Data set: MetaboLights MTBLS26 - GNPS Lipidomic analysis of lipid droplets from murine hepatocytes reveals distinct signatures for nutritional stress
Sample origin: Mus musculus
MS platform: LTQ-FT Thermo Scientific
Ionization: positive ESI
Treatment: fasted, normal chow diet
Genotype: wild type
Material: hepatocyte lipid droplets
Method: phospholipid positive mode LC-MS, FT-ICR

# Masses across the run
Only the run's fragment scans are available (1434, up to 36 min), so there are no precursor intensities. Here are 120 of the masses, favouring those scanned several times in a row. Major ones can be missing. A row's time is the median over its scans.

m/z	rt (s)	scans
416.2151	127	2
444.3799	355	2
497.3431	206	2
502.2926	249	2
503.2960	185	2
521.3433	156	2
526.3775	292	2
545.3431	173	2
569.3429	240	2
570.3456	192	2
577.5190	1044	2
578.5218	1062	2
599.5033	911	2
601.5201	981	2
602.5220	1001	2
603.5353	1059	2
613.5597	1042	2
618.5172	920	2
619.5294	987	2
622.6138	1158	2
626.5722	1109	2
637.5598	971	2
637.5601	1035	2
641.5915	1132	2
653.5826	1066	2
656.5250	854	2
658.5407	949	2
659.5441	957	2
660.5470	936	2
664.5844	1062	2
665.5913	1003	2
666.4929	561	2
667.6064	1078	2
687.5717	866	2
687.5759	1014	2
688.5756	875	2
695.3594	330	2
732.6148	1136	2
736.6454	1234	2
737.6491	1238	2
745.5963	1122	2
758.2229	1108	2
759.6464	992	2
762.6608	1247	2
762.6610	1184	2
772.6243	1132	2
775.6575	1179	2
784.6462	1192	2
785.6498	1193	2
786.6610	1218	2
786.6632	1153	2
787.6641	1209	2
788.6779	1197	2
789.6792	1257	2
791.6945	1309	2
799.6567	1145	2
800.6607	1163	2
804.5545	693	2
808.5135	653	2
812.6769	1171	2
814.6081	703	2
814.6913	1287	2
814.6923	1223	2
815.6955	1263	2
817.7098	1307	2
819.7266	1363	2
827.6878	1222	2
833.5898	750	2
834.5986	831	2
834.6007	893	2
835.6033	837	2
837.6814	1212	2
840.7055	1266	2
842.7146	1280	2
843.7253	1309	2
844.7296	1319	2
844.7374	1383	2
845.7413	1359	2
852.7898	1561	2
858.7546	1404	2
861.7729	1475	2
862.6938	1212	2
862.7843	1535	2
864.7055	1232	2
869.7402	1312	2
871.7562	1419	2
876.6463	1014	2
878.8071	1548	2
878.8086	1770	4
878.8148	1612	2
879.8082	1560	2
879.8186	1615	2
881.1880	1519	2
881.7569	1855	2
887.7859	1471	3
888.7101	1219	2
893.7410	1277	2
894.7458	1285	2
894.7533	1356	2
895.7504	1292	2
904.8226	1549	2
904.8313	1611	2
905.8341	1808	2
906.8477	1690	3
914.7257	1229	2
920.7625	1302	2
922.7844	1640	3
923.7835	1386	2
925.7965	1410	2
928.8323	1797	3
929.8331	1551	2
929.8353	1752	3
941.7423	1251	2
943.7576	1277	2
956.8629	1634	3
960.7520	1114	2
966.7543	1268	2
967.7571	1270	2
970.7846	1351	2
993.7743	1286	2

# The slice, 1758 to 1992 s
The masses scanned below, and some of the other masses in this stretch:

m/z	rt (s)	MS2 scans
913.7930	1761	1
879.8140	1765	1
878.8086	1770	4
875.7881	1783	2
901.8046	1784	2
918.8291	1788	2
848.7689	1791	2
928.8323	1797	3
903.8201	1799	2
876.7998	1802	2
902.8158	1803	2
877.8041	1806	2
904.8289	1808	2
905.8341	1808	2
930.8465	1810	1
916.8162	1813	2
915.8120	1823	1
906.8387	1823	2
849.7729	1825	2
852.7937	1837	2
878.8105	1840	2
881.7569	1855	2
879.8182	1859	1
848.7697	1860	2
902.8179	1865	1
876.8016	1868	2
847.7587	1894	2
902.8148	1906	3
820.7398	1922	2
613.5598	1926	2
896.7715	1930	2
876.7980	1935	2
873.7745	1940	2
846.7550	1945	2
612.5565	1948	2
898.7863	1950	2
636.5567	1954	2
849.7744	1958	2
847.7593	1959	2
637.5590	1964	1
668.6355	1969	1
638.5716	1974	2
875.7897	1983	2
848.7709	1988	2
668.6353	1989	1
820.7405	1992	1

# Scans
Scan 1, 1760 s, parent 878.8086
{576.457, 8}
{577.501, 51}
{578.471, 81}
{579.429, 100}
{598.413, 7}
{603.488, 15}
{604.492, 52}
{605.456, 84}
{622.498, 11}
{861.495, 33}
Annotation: Tentative composition C55H108NO6+. This scan alone may not settle the call. Some main peaks are unassigned, so the spectrum may be mixed.

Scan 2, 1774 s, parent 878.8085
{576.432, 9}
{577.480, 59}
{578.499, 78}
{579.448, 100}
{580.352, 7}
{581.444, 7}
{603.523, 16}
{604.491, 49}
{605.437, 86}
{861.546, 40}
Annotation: Tentative composition C55H106NO6+. What was isolated is the M+2 isotope of that ion.

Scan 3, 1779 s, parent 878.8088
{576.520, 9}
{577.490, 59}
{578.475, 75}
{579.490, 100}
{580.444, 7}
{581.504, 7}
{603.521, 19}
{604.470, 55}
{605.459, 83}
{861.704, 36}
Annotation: Tentative composition C55H106NO6+. What was isolated is the M+2 isotope of that ion.

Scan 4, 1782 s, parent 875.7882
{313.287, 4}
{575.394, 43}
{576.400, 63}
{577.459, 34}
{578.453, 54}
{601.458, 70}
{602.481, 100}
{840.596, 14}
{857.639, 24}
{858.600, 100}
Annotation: Tentative composition C55H104NO6+. What was isolated is the M+1 isotope of that ion.

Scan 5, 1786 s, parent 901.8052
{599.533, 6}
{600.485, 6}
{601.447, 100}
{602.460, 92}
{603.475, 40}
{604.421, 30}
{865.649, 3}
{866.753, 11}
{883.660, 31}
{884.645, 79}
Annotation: Tentative composition C57H106NO6+. What was isolated is the M+1 isotope of that ion.

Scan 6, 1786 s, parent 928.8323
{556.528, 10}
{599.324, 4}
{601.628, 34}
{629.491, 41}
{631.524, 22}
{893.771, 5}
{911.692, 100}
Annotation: Tentative composition C59H110NO6+. Some main peaks are unassigned, so the spectrum may be mixed.

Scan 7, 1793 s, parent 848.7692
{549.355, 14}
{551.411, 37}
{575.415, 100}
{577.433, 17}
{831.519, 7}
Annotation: Tentative composition C53H102NO6+. This scan alone may not settle the call. Some main peaks are unassigned, so the spectrum may be mixed.

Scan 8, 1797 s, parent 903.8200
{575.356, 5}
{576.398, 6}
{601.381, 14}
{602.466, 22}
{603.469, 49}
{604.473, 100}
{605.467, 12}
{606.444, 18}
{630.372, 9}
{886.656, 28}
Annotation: Tentative composition C57H108NO6+. What was isolated is the M+1 isotope of that ion.

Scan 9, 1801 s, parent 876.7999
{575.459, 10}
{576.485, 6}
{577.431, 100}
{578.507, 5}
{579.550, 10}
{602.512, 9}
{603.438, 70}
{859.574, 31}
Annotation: Tentative composition C55H106NO6+. This scan alone may not settle the call. Some main peaks are unassigned, so the spectrum may be mixed.

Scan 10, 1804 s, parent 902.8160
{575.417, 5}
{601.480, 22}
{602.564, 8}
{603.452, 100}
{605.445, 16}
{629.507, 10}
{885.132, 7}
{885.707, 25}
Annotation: Tentative composition C57H108NO6+. Some main peaks are unassigned, so the spectrum may be mixed.

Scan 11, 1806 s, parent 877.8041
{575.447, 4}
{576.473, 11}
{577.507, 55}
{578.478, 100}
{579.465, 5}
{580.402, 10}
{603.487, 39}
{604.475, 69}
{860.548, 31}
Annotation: Tentative composition C55H106NO6+. What was isolated is the M+1 isotope of that ion. Confidence 0.61.

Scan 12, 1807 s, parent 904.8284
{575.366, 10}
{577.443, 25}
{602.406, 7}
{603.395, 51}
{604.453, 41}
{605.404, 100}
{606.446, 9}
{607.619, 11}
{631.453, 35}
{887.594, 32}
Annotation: Tentative composition C57H110NO6+. This scan alone may not settle the call. Some main peaks are unassigned, so the spectrum may be mixed.

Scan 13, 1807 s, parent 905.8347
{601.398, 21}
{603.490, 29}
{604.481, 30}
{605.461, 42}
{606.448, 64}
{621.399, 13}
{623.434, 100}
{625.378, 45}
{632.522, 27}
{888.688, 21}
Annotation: Tentative composition C57H110NO6+. What was isolated is the M+1 isotope of that ion.

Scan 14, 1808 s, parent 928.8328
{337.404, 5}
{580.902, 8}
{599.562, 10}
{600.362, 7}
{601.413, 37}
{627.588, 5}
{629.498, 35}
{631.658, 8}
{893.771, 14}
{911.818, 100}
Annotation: Tentative composition C59H110NO6+.

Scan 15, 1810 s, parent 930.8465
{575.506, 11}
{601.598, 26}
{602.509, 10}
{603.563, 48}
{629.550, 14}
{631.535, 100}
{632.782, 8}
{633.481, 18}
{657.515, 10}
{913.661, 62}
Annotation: Ion formula C59H112NO6+; adduct and structure open. Confidence 0.90. Class: Glycerolipids.
Fragment ions:
  m/z 575.506 C37H67O4+
  m/z 602.509 C38H68NO4+
  m/z 629.550 C41H73O4+
  m/z 631.535 C40H71O5+

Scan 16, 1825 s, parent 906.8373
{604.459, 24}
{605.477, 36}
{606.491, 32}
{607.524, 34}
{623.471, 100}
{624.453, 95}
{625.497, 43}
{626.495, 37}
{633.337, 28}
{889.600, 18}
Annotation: Tentative composition C57H110NO6+. What was isolated is the M+2 isotope of that ion.

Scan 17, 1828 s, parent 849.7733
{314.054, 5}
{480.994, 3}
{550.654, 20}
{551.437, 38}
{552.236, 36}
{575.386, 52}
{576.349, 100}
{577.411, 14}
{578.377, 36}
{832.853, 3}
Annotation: Tentative composition C53H102NO6+. What was isolated is the M+1 isotope of that ion.

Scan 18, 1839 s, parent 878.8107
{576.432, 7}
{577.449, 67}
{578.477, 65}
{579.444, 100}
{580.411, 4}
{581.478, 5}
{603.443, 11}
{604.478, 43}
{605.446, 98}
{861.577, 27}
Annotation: Tentative composition C55H106NO6+. What was isolated is the M+2 isotope of that ion.

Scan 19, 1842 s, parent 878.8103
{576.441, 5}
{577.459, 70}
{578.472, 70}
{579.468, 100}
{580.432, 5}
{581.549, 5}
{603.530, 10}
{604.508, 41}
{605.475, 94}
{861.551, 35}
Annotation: Tentative composition C55H106NO6+. What was isolated is the M+2 isotope of that ion. Confidence 0.54.

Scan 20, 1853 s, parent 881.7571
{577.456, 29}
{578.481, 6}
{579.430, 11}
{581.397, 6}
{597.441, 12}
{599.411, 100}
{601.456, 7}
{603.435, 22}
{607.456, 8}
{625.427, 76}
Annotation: Tentative composition C55H102NaO6+. Another ion of the same compound would help confirm this. Some main peaks are unassigned, so the spectrum may be mixed.

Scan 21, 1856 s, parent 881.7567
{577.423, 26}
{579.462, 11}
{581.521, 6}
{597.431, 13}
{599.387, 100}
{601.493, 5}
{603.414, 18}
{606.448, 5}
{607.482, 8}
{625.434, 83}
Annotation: Tentative composition C55H102NaO6+. Another ion of the same compound would help confirm this. Some main peaks are unassigned, so the spectrum may be mixed.

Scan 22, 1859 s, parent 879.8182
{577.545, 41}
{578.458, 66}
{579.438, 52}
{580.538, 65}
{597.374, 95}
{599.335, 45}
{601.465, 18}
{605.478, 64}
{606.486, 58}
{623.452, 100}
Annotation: Tentative composition C55H108NO6+. What was isolated is the M+1 isotope of that ion.

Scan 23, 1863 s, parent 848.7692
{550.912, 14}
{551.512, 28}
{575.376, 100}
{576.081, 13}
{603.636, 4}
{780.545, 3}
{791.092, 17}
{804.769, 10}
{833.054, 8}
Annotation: Tentative composition C53H102NO6+. Some main peaks are unassigned, so the spectrum may be mixed.

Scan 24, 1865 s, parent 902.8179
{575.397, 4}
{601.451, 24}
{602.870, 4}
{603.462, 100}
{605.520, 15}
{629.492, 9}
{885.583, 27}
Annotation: Tentative composition C57H108NO6+. Some main peaks are unassigned, so the spectrum may be mixed.

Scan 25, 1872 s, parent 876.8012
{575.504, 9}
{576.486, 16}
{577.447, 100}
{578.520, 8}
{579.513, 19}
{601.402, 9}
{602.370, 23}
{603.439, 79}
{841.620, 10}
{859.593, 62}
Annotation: Tentative composition C55H106NO6+. Some main peaks are unassigned, so the spectrum may be mixed.

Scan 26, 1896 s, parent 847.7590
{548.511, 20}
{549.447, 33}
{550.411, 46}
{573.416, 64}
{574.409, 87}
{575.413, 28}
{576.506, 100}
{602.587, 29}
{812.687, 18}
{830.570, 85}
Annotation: Tentative composition C53H100NO6+. What was isolated is the M+1 isotope of that ion.

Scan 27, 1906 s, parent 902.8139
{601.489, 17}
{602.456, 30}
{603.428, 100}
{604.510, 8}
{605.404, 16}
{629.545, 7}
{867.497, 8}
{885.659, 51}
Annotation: Tentative composition C57H108NO6+. This scan alone may not settle the call. Some main peaks are unassigned, so the spectrum may be mixed.

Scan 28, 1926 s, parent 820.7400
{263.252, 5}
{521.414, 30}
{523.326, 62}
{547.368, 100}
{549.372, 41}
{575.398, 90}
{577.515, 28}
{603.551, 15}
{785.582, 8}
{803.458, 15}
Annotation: Tentative composition C51H98NO6+. Some main peaks are unassigned, so the spectrum may be mixed.

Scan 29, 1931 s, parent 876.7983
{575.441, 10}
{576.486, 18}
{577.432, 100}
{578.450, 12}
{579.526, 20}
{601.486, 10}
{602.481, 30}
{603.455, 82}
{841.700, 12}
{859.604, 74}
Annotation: Tentative composition C55H106NO6+. This scan alone may not settle the call. Some main peaks are unassigned, so the spectrum may be mixed.

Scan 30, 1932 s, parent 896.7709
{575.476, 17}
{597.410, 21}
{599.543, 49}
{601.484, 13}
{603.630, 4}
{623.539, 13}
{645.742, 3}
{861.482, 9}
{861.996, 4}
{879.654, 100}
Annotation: Tentative composition C57H102NO6+. Some main peaks are unassigned, so the spectrum may be mixed.

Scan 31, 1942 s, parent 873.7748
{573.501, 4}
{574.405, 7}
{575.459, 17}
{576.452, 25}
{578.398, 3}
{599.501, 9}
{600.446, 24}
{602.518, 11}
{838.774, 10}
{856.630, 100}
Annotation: Tentative composition C55H102NO6+. What was isolated is the M+1 isotope of that ion.

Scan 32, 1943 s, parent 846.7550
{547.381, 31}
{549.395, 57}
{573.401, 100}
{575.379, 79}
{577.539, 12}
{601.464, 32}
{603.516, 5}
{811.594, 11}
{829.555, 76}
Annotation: Tentative composition C53H100NO6+. This scan alone may not settle the call. Some main peaks are unassigned, so the spectrum may be mixed.

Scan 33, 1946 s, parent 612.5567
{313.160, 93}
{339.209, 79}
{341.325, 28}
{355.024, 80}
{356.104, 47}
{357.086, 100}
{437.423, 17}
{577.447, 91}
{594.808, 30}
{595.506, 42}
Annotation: Tentative composition C37H74NO5+. This scan alone may not settle the call. Some main peaks are unassigned, so the spectrum may be mixed.

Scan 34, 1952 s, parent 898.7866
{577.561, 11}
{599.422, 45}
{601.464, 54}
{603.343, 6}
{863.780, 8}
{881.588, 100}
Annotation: Tentative composition C57H104NO6+. This scan alone may not settle the call. Some main peaks are unassigned, so the spectrum may be mixed.

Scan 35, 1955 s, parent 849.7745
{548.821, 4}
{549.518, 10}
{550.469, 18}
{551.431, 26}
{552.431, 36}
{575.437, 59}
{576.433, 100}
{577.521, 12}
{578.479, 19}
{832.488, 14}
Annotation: Tentative composition C53H102NO6+. What was isolated is the M+1 isotope of that ion.

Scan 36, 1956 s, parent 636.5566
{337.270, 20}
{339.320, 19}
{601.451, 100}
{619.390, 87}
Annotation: Tentative composition C39H74NO5+. This scan alone may not settle the call. Some main peaks are unassigned, so the spectrum may be mixed.

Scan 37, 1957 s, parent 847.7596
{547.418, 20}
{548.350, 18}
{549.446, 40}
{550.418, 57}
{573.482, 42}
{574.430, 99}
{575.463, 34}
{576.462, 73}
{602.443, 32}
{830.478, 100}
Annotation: Tentative composition C53H100NO6+. What was isolated is the M+1 isotope of that ion.

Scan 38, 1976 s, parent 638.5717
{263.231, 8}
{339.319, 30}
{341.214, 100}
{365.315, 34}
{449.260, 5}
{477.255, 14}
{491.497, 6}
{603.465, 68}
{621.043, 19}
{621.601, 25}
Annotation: Tentative composition C39H76NO5+. This scan alone may not settle the call. Some main peaks are unassigned, so the spectrum may be mixed.

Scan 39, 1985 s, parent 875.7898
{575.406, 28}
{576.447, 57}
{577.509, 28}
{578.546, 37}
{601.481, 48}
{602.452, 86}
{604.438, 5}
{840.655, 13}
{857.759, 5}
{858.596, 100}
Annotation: Tentative composition C55H104NO6+. What was isolated is the M+1 isotope of that ion.

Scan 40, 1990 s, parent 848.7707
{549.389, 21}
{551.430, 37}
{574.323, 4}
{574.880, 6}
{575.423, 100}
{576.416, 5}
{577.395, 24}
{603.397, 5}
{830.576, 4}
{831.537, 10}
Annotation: Tentative composition C53H102NO6+. This scan alone may not settle the call. Some main peaks are unassigned, so the spectrum may be mixed.

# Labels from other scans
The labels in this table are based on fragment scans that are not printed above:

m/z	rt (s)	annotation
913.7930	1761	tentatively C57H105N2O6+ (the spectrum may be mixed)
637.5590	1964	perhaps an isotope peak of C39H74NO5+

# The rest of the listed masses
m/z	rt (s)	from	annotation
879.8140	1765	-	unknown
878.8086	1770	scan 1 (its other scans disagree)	tentatively C55H108NO6+ (the spectrum may be mixed)
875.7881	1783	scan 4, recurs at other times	perhaps an isotope peak of C55H104NO6+ (perhaps background, or a peak's tail)
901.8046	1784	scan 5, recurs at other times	perhaps an isotope peak of C57H106NO6+ (perhaps background, or a peak's tail)
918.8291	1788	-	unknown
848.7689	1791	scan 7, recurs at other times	tentatively C53H102NO6+ (the spectrum may be mixed) (perhaps background, or a peak's tail)
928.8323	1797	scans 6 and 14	tentatively C59H110NO6+ (the spectrum may be mixed)
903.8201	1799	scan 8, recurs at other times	perhaps an isotope peak of C57H108NO6+ (perhaps background, or a peak's tail)
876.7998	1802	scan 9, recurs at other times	tentatively C55H106NO6+ (the spectrum may be mixed) (perhaps background, or a peak's tail)
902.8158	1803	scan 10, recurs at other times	tentatively C57H108NO6+ (the spectrum may be mixed) (perhaps background, or a peak's tail)
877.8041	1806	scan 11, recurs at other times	perhaps an isotope peak of C55H106NO6+ (perhaps background, or a peak's tail)
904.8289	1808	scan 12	tentatively C57H110NO6+ (the spectrum may be mixed)
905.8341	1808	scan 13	perhaps an isotope peak of C57H110NO6+
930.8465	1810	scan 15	C59H112NO6+
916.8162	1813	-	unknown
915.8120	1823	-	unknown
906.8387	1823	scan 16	perhaps an isotope peak of C57H110NO6+
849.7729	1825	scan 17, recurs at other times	perhaps an isotope peak of C53H102NO6+ (perhaps background, or a peak's tail)
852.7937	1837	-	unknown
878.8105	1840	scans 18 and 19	perhaps an isotope peak of C55H106NO6+
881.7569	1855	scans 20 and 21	tentatively C55H102NaO6+ (the spectrum may be mixed)
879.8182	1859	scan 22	perhaps an isotope peak of C55H108NO6+
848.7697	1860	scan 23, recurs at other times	tentatively C53H102NO6+ (the spectrum may be mixed) (perhaps background, or a peak's tail)
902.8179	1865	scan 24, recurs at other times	tentatively C57H108NO6+ (the spectrum may be mixed) (perhaps background, or a peak's tail)
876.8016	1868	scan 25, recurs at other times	tentatively C55H106NO6+ (the spectrum may be mixed) (perhaps background, or a peak's tail)
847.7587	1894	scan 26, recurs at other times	perhaps an isotope peak of C53H100NO6+ (perhaps background, or a peak's tail)
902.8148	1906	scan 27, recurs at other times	tentatively C57H108NO6+ (the spectrum may be mixed) (perhaps background, or a peak's tail)
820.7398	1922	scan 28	tentatively C51H98NO6+ (the spectrum may be mixed)
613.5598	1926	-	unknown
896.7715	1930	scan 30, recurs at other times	tentatively C57H102NO6+ (the spectrum may be mixed) (perhaps background, or a peak's tail)
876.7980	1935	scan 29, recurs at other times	tentatively C55H106NO6+ (the spectrum may be mixed) (perhaps background, or a peak's tail)
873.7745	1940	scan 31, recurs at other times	perhaps an isotope peak of C55H102NO6+ (perhaps background, or a peak's tail)
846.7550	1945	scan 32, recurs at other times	tentatively C53H100NO6+ (the spectrum may be mixed) (perhaps background, or a peak's tail)
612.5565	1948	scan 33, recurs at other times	tentatively C37H74NO5+ (the spectrum may be mixed) (perhaps background, or a peak's tail)
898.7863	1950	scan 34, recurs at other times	tentatively C57H104NO6+ (the spectrum may be mixed) (perhaps background, or a peak's tail)
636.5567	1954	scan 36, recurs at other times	tentatively C39H74NO5+ (the spectrum may be mixed) (perhaps background, or a peak's tail)
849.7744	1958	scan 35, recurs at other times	perhaps an isotope peak of C53H102NO6+ (perhaps background, or a peak's tail)
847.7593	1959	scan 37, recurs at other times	perhaps an isotope peak of C53H100NO6+ (perhaps background, or a peak's tail)
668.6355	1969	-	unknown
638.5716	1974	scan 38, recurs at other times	tentatively C39H76NO5+ (the spectrum may be mixed) (perhaps background, or a peak's tail)
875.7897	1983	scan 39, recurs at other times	perhaps an isotope peak of C55H104NO6+ (perhaps background, or a peak's tail)
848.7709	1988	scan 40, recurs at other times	tentatively C53H102NO6+ (the spectrum may be mixed) (perhaps background, or a peak's tail)
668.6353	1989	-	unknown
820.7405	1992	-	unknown